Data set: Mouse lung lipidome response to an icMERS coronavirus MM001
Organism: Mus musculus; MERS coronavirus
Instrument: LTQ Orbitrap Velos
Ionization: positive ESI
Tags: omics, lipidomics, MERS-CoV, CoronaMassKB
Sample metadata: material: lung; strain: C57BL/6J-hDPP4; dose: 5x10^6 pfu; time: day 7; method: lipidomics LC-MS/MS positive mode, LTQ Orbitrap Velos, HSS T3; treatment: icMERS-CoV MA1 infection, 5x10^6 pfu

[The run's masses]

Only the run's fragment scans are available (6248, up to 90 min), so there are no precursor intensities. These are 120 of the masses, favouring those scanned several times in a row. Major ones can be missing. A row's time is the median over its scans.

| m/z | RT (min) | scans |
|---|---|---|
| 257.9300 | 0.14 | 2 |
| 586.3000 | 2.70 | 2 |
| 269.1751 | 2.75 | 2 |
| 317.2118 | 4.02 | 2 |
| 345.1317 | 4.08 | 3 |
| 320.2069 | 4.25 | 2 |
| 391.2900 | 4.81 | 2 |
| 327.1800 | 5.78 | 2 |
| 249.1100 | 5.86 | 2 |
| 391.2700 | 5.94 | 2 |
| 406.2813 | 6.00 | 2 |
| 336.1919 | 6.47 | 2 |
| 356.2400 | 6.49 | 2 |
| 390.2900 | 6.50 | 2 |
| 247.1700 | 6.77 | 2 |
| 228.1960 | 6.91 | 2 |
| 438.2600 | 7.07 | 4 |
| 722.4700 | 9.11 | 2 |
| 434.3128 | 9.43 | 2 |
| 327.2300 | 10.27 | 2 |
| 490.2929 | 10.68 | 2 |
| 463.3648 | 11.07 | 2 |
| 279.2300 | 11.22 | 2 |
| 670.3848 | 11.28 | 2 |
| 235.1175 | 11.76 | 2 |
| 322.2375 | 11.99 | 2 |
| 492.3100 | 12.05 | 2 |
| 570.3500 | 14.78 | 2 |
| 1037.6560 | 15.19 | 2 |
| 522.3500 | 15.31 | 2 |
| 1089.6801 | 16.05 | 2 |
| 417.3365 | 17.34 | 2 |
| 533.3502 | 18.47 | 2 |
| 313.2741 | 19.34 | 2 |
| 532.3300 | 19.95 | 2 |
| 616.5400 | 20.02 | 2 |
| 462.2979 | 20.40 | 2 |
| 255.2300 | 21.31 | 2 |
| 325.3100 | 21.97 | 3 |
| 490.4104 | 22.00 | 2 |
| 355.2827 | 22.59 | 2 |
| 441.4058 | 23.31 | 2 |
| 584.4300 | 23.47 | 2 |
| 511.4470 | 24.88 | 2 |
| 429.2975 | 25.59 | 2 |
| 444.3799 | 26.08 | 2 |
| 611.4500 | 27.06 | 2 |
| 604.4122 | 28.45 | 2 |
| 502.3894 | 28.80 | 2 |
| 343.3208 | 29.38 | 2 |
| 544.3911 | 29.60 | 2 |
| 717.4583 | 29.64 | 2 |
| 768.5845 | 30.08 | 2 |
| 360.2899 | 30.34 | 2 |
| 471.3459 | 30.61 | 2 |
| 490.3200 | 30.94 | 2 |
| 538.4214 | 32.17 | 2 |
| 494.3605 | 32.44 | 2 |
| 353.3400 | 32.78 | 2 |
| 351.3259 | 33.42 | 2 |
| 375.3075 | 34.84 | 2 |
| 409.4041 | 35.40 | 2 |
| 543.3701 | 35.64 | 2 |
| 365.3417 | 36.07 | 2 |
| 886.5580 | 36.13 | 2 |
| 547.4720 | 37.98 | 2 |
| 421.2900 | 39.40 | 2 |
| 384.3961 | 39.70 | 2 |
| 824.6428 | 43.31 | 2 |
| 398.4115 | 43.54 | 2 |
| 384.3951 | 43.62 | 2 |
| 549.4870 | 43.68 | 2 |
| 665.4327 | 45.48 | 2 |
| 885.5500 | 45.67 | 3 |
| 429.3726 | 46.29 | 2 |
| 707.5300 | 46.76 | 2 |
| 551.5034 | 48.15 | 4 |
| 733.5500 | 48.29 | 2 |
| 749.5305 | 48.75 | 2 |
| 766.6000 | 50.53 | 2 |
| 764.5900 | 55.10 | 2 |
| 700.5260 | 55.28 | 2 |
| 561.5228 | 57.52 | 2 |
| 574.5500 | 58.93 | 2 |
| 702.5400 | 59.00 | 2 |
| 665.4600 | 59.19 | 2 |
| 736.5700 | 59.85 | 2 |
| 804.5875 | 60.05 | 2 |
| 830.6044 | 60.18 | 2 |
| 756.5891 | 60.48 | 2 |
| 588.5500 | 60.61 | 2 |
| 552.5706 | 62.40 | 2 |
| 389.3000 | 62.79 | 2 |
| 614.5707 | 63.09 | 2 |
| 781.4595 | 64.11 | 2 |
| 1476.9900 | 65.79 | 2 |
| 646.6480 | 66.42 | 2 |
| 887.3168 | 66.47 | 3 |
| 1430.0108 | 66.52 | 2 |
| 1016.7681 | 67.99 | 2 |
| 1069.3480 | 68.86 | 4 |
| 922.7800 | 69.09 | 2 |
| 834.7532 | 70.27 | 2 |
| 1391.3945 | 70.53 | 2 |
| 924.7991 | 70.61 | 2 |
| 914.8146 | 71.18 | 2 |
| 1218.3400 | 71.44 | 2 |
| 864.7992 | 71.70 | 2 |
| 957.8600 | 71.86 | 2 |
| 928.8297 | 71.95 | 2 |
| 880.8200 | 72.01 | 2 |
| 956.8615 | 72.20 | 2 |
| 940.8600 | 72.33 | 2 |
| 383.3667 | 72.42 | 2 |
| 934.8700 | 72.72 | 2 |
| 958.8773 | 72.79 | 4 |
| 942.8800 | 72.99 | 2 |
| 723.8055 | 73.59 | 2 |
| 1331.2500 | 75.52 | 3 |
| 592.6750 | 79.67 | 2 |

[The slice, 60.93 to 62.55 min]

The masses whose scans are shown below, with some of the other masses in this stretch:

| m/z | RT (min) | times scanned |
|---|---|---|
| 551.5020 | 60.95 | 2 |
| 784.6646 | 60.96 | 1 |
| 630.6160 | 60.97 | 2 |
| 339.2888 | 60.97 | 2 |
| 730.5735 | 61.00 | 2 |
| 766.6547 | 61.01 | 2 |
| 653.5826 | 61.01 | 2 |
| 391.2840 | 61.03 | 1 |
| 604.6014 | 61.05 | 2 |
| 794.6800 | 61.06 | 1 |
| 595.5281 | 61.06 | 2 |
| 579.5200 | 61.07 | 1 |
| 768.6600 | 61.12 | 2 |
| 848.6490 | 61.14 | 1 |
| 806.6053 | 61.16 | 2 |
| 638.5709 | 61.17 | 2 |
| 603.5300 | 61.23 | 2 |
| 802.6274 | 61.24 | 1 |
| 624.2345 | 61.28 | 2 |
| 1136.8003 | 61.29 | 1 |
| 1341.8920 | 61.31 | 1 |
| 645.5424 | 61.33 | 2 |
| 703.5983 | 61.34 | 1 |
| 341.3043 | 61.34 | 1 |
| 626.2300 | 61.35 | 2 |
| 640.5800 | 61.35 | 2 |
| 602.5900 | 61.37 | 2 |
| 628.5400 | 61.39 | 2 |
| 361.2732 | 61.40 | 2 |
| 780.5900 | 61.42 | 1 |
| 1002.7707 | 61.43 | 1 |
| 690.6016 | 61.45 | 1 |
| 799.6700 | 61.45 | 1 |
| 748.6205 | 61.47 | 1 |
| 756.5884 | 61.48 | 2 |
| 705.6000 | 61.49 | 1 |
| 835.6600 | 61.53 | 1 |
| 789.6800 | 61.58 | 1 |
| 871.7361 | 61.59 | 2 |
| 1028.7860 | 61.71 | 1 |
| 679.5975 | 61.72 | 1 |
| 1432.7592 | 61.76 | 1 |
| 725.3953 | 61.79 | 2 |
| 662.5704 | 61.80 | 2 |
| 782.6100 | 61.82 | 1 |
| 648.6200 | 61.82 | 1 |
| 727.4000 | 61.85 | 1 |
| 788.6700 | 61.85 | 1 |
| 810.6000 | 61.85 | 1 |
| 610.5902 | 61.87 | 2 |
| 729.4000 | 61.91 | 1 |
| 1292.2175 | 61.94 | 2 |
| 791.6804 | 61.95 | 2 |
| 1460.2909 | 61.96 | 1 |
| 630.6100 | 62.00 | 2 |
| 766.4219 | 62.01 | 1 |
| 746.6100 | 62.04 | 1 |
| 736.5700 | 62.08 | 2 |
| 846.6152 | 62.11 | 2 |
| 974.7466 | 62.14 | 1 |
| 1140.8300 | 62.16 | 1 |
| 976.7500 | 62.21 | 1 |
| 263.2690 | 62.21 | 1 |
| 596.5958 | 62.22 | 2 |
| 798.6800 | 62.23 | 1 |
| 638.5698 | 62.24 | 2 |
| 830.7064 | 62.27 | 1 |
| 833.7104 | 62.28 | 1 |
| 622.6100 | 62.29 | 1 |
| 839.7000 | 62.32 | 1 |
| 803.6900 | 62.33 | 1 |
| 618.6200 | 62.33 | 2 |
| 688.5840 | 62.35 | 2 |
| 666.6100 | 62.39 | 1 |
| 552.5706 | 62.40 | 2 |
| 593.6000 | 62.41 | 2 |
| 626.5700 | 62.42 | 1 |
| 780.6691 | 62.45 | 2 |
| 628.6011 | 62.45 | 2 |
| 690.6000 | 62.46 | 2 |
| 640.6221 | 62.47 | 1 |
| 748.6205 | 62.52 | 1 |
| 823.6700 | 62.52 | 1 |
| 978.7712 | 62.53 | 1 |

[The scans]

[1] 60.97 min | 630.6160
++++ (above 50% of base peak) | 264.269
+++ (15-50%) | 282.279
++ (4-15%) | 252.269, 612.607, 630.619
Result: Level 3: Cer 18:1;O2/24:1 | C42H81NO3 | [M+H-H2O]+.
Fragment ions: m/z 252.269 C17H34N+; m/z 264.269 C18H34N+; m/z 282.279 C18H36NO+; m/z 612.607 C42H78NO+; m/z 630.619 C42H80NO2+ precursor

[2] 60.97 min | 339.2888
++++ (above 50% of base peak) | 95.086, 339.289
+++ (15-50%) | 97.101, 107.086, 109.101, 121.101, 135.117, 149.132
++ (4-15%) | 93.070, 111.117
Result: The ion is C21H39O3+. Estimated probability 1.00.
Fragment ions: m/z 93.070 C7H9+; m/z 95.086 C7H11+; m/z 97.101 C7H13+; m/z 107.086 C8H11+; m/z 109.101 C8H13+; m/z 111.117 C8H15+; m/z 121.101 C9H13+; m/z 135.117 C10H15+; m/z 149.132 C11H17+; m/z 339.289 C21H39O3+ precursor

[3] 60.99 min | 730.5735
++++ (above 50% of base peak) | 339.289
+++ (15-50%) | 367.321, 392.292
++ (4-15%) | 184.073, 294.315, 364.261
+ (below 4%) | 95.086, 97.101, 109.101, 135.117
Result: The ion is C41H81NO7P+. Estimated probability 0.99. Class: Glycerophospholipids.
Fragment ions: m/z 184.073 C5H15NO4P+; m/z 294.315 C20H40N+; m/z 339.289 C21H39O3+; m/z 367.321 C23H43O3+

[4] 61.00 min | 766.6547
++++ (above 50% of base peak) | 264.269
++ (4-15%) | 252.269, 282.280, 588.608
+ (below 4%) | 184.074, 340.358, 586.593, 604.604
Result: Likely formula C46H89NO8 ([M+H-H2O]+, ion C46H88NO7+). Estimated probability 0.99. Class: Sphingolipids.
Fragment ions: m/z 252.269 C17H34N+; m/z 264.269 C18H34N+; m/z 282.280 C18H36NO+; m/z 588.608 C40H78NO+

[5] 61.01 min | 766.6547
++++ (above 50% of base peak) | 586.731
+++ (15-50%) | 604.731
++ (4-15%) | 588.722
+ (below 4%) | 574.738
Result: The ion is C46H88NO7+. This scan alone may not settle the call. Some main peaks are unassigned, so the spectrum may be mixed.

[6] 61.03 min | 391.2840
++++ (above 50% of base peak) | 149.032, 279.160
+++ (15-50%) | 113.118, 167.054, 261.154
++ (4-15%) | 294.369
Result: Best ion formula, uncertain: C24H39O4+. Some main peaks are unassigned, so the spectrum may be mixed.

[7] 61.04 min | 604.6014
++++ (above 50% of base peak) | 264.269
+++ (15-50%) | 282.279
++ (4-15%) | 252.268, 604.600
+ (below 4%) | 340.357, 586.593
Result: ceramide; Cer 18:1;O2/22:0; C40H79NO3; [M+H-H2O]+. Double-bond positions are not determined.
Fragment ions: m/z 252.268 C17H34N+; m/z 264.269 C18H34N+; m/z 282.279 C18H36NO+; m/z 604.600 C40H78NO2+ precursor

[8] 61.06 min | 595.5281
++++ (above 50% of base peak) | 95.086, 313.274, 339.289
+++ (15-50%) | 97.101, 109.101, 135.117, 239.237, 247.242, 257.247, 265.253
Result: Likely formula C37H70O5 ([M+H]+, ion C37H71O5+). Estimated probability 1.00. Class: Glycerolipids.
Fragment ions: m/z 95.086 C7H11+; m/z 97.101 C7H13+; m/z 109.101 C8H13+; m/z 135.117 C10H15+; m/z 239.237 C16H31O+; m/z 247.242 C18H31+; m/z 257.247 C16H33O2+; m/z 265.253 C18H33O+; m/z 313.274 C19H37O3+; m/z 339.289 C21H39O3+

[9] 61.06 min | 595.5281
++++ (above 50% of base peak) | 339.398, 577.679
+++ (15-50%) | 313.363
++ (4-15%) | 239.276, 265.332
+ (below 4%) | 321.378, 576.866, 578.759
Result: The ion is C37H71O5+. This scan alone may not settle the call.

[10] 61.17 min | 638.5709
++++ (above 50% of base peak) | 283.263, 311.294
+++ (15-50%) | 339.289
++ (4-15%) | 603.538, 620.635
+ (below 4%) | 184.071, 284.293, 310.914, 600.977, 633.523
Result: Likely formula C39H72O5 ([M+NH4]+, ion C39H76NO5+). Estimated probability 0.98. Class: Glycerolipids.
Fragment ions: m/z 283.263 C18H35O2+; m/z 311.294 C20H39O2+; m/z 339.289 C21H39O3+; m/z 603.538 C39H71O4+

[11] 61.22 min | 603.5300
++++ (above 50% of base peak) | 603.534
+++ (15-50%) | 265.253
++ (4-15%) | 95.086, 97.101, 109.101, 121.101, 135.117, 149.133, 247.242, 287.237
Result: Likely formula C39H72O5 ([M+H-H2O]+, ion C39H71O4+). Estimated probability 0.95. Class: Glycerolipids.
Fragment ions: m/z 95.086 C7H11+; m/z 97.101 C7H13+; m/z 109.101 C8H13+; m/z 121.101 C9H13+; m/z 135.117 C10H15+; m/z 149.133 C11H17+; m/z 247.242 C18H31+; m/z 265.253 C18H33O+; m/z 287.237 C20H31O+; m/z 603.534 C39H71O4+ precursor

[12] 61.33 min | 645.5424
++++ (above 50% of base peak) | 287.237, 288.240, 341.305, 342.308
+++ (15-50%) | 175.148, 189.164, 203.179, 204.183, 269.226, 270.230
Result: Likely formula C41H72O5 ([M+H]+, ion C41H73O5+). Estimated probability 0.92. Class: Glycerolipids.
Fragment ions: m/z 175.148 C13H19+; m/z 189.164 C14H21+; m/z 203.179 C15H23+; m/z 269.226 C20H29+; m/z 287.237 C20H31O+; m/z 341.305 C21H41O3+

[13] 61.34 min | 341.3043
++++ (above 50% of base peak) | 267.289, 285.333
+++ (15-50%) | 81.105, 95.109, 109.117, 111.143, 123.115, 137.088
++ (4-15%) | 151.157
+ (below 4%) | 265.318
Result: Best ion formula, uncertain: C21H41O3+. This scan alone may not settle the call.

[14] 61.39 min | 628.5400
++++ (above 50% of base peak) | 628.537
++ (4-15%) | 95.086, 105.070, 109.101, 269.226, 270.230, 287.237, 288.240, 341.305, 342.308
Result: Small ions: 109.101 C8H13+, 105.070 C8H9+, 95.086 C7H11+. No confident formula. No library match.

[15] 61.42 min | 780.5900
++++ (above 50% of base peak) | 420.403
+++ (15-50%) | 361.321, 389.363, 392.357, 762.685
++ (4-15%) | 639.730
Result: Best ion formula, uncertain: C45H83NO7P+. Some main peaks are unassigned, so the spectrum may be mixed.

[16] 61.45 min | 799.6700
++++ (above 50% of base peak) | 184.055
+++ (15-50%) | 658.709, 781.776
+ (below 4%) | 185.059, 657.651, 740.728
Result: Best ion formula, uncertain: C46H92N2O6P+. This scan alone may not settle the call. Some main peaks are unassigned, so the spectrum may be mixed.

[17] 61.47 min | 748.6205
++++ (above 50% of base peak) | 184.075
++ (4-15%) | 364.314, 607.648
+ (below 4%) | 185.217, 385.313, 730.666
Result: ether phosphatidylcholine; PC O-34:0; C42H86NO7P; [M+H]+. Sum composition; the individual chains are not resolved.

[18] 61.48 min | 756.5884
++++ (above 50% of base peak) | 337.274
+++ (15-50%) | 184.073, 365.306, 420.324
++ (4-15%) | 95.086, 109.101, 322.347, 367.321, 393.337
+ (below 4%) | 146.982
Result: The ion is C43H83NO7P+. Estimated probability 1.00. Class: Glycerophospholipids.
Fragment ions: m/z 95.086 C7H11+; m/z 109.101 C8H13+; m/z 184.073 C5H15NO4P+; m/z 322.347 C22H44N+; m/z 337.274 C21H37O3+; m/z 365.306 C23H41O3+; m/z 367.321 C23H43O3+; m/z 393.337 C25H45O3+; m/z 420.324 C22H47NO4P+

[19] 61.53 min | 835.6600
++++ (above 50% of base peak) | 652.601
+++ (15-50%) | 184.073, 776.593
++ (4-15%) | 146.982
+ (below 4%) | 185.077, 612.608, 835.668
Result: Likely formula C47H93N2O6P ([M+Na]+, ion C47H93N2NaO6P+). Estimated probability 0.81. Class: Sphingolipids. This scan alone may not settle the call.
Fragment ions: m/z 146.982 C2H5NaO4P+; m/z 776.593 C44H84NNaO6P+; m/z 835.668 C47H93N2NaO6P+ precursor

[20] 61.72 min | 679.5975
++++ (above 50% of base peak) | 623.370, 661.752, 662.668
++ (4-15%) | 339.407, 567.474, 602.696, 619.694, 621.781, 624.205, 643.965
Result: Best ion formula, uncertain: C41H79N2O5+. Another ion of the same compound would help confirm this.

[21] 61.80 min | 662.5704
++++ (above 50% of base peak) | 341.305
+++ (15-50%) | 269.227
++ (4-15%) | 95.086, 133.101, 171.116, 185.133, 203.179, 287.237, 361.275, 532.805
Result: Tentative: DG 18:0_20:4 (C41H72O5, [M+NH4]+). Compound class: diacylglycerol.
Fragment ions: m/z 95.086 C7H11+; m/z 133.101 C10H13+; m/z 171.116 C13H15+; m/z 185.133 C14H17+; m/z 203.179 C15H23+; m/z 269.227 C20H29+; m/z 287.237 C20H31O+; m/z 341.305 C21H41O3+; m/z 361.275 C23H37O3+

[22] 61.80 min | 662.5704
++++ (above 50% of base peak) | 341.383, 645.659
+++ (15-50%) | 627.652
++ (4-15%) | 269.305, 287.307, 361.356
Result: The ion is C41H76NO5+. This scan alone may not settle the call. Some main peaks are unassigned, so the spectrum may be mixed.

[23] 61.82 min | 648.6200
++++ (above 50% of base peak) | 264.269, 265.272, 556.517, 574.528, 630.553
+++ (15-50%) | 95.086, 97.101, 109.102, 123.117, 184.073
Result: Small ions: 123.117 C9H15+, 109.102 C8H13+, 97.101 C7H13+, 95.086 C7H11+. No confident formula. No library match.

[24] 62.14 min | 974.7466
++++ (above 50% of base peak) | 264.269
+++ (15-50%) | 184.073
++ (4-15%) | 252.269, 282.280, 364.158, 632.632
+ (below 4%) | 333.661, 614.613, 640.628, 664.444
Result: Likely formula C54H103NO13 ([M+H]+, ion C54H104NO13+). Estimated probability 0.97. Class: Sphingolipids.
Fragment ions: m/z 252.269 C17H34N+; m/z 264.269 C18H34N+; m/z 282.280 C18H36NO+; m/z 364.158 C15H26NO9+; m/z 632.632 C42H82NO2+

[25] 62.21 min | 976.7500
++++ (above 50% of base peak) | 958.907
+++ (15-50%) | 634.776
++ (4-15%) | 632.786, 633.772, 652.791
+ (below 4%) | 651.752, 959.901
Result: Best ion formula, uncertain: C54H104NO13+. What was isolated is the M+2 isotope of that ion.

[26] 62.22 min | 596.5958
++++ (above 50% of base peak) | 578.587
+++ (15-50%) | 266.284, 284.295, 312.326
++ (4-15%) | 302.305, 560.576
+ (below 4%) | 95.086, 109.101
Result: C38H77NO3, seen as [M+H]+: Cer 38:0;O2. (ceramide).
Fragment ions: m/z 95.086 C7H11+; m/z 109.101 C8H13+; m/z 266.284 C18H36N+; m/z 284.295 C18H38NO+; m/z 302.305 C18H40NO2+; m/z 312.326 C20H42NO+; m/z 560.576 C38H74NO+; m/z 578.587 C38H76NO2+

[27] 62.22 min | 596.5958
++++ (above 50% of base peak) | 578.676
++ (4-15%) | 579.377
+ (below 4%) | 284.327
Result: The ion is C38H78NO3+. This scan alone may not settle the call. Some main peaks are unassigned, so the spectrum may be mixed.

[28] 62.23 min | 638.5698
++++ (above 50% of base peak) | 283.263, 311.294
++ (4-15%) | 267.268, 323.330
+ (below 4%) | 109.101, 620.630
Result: Likely formula C39H72O5 ([M+NH4]+, ion C39H76NO5+). Estimated probability 0.96. Class: Glycerolipids.
Fragment ions: m/z 267.268 C18H35O+; m/z 283.263 C18H35O2+; m/z 311.294 C20H39O2+; m/z 323.330 C22H43O+

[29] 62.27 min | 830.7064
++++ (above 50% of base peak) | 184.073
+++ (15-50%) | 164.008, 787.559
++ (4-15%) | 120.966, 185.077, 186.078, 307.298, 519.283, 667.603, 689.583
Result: Best ion formula, uncertain: C47H97N3O6P+. Another ion of the same compound would help confirm this. Estimated probability 0.54.
Fragment ions: m/z 689.583 C40H82O6P+

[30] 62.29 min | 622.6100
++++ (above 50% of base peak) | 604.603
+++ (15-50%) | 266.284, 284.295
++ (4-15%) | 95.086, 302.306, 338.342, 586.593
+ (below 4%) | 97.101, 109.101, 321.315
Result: Likely formula C40H79NO3 ([M+H]+, ion C40H80NO3+). Estimated probability 0.99. Class: Sphingolipids.
Fragment ions: m/z 95.086 C7H11+; m/z 266.284 C18H36N+; m/z 284.295 C18H38NO+; m/z 302.306 C18H40NO2+; m/z 338.342 C22H44NO+; m/z 586.593 C40H76NO+; m/z 604.603 C40H78NO2+

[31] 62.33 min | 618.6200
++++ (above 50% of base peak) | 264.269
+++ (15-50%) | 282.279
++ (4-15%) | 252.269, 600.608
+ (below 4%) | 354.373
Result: ceramide; Cer 18:1;O2/23:0; C41H81NO3; [M+H-H2O]+.
Fragment ions: m/z 252.269 C17H34N+; m/z 264.269 C18H34N+; m/z 282.279 C18H36NO+; m/z 600.608 C41H78NO+

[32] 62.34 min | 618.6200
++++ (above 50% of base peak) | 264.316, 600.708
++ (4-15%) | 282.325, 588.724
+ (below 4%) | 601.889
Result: The ion is C41H80NO2+. This scan alone may not settle the call. Some main peaks are unassigned, so the spectrum may be mixed.

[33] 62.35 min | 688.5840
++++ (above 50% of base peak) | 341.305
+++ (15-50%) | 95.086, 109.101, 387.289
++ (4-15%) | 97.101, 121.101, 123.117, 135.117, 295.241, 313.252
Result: [M+NH4]+ of C43H74O5. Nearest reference: DG 18:0_22:5; the fit is partial. Chain lengths come from the fragments; sn-positions and double-bond positions are open. Compound class: diacylglycerol.
Fragment ions: m/z 95.086 C7H11+; m/z 97.101 C7H13+; m/z 109.101 C8H13+; m/z 121.101 C9H13+; m/z 123.117 C9H15+; m/z 135.117 C10H15+; m/z 295.241 C22H31+; m/z 313.252 C22H33O+; m/z 341.305 C21H41O3+; m/z 387.289 C25H39O3+

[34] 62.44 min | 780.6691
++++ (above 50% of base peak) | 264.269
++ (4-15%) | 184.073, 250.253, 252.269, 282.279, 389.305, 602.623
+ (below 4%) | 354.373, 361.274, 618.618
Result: Likely formula C47H91NO8 ([M+H-H2O]+, ion C47H90NO7+). Estimated probability 0.98. Class: Sphingolipids.
Fragment ions: m/z 250.253 C17H32N+; m/z 252.269 C17H34N+; m/z 264.269 C18H34N+; m/z 282.279 C18H36NO+; m/z 389.305 C25H41O3+; m/z 602.623 C41H80NO+

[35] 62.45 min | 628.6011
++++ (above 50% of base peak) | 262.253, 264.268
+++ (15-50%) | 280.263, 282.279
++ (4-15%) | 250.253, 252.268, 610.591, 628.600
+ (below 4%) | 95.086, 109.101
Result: Lipid: Cer 42:3;O2 (C42H79NO3, [M+H-H2O]+). Sum composition; the individual chains are not resolved.
Fragment ions: m/z 250.253 C17H32N+; m/z 252.268 C17H34N+; m/z 262.253 C18H32N+; m/z 264.268 C18H34N+; m/z 280.263 C18H34NO+; m/z 282.279 C18H36NO+; m/z 610.591 C42H76NO+; m/z 628.600 C42H78NO2+ precursor

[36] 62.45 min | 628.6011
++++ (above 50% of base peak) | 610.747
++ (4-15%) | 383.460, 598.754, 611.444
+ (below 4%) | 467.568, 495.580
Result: The ion is C42H78NO2+. This scan alone may not settle the call. Some main peaks are unassigned, so the spectrum may be mixed.

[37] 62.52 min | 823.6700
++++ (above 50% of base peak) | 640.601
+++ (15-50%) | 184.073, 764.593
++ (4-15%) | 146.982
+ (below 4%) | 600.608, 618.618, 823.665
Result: Likely formula C46H93N2O6P ([M+Na]+, ion C46H93N2NaO6P+). Estimated probability 0.92. Class: Sphingolipids.
Fragment ions: m/z 146.982 C2H5NaO4P+; m/z 764.593 C43H84NNaO6P+; m/z 823.665 C46H93N2NaO6P+ precursor

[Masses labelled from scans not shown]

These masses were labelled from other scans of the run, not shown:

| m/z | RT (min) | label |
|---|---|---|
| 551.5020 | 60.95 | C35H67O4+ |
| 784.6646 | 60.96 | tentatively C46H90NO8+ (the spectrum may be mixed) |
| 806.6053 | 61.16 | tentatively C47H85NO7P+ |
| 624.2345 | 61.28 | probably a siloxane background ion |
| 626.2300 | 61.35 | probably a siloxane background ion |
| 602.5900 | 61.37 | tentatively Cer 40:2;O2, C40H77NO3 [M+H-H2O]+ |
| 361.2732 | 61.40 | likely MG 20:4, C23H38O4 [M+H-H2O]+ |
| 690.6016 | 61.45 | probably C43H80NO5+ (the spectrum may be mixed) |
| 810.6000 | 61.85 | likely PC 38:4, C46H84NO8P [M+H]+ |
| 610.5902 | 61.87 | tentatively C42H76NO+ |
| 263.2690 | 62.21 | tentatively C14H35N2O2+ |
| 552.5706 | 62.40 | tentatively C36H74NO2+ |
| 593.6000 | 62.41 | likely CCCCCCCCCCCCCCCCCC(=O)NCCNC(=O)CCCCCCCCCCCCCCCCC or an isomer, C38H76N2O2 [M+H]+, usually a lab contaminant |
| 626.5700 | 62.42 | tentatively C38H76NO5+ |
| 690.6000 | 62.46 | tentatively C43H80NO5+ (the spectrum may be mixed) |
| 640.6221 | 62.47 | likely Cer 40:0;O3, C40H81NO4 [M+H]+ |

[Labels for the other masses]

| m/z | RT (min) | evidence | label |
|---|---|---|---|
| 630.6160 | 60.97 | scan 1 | Cer 18:1;O2/24:1, C42H81NO3 [M+H-H2O]+ |
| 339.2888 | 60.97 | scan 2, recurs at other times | C21H39O3+ (perhaps background, or a peak's tail) |
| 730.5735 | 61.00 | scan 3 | C41H81NO7P+ |
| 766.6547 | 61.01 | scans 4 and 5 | probably C46H89NO8 [M+H-H2O]+ |
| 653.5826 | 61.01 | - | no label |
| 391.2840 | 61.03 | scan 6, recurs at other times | tentatively C24H39O4+ (the spectrum may be mixed) (perhaps background, or a peak's tail) |
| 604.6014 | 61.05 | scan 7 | Cer 18:1;O2/22:0, C40H79NO3 [M+H-H2O]+ |
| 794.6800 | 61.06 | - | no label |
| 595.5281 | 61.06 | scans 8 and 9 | probably C37H70O5 [M+H]+ |
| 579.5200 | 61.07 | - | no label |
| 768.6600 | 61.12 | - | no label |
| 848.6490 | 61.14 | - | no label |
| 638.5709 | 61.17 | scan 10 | probably C39H72O5 [M+NH4]+ |
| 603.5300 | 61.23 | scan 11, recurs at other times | probably C39H72O5 [M+H-H2O]+ (perhaps background, or a peak's tail) |
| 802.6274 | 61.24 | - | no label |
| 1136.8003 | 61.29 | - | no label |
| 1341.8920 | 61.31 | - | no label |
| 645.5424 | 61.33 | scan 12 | probably C41H72O5 [M+H]+ |
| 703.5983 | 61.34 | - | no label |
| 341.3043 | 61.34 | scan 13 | tentatively C21H41O3+ |
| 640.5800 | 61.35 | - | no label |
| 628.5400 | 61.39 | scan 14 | no label |
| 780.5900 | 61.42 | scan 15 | tentatively C45H83NO7P+ (the spectrum may be mixed) |
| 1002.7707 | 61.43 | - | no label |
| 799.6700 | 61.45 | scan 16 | tentatively C46H92N2O6P+ (the spectrum may be mixed) |
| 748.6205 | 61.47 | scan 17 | PC O-34:0, C42H86NO7P [M+H]+ |
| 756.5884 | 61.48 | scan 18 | C43H83NO7P+ |
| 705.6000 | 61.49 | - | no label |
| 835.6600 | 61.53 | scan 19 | probably C47H93N2O6P [M+Na]+ |
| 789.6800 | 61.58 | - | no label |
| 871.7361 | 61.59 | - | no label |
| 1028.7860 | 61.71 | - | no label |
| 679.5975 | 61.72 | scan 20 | tentatively C41H79N2O5+ |
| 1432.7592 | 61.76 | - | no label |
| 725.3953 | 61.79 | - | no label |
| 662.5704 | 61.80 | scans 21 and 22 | tentatively DG 18:0_20:4 or an isomer, C41H72O5 [M+NH4]+ |
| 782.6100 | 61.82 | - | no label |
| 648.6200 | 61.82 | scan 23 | no label |
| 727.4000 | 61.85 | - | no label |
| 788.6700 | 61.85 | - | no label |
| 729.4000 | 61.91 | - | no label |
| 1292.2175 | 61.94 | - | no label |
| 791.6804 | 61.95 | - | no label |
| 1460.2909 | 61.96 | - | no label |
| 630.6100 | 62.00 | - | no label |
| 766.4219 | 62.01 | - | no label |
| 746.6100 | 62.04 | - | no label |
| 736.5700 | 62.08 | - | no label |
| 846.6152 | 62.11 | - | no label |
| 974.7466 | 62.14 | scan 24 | probably C54H103NO13 [M+H]+ |
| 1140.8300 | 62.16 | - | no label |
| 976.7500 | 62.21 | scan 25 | perhaps an isotope peak of C54H104NO13+ |
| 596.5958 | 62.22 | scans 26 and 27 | putatively Cer 38:0;O2, C38H77NO3 [M+H]+ |
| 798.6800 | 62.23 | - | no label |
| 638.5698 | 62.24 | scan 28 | probably C39H72O5 [M+NH4]+ |
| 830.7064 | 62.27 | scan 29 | tentatively C47H97N3O6P+ |
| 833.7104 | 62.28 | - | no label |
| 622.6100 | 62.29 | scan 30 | probably C40H79NO3 [M+H]+ |
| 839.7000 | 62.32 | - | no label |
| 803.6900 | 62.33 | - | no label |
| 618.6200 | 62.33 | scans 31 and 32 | Cer 18:1;O2/23:0, C41H81NO3 [M+H-H2O]+ |
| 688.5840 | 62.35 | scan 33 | tentatively DG 18:0_22:5 or an isomer, C43H74O5 [M+NH4]+ |
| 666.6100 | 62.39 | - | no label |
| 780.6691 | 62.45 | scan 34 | probably C47H91NO8 [M+H-H2O]+ |
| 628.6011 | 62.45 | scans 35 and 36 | Cer 42:3;O2, C42H79NO3 [M+H-H2O]+ |
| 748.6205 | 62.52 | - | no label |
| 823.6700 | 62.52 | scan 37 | probably C46H93N2O6P [M+Na]+ |
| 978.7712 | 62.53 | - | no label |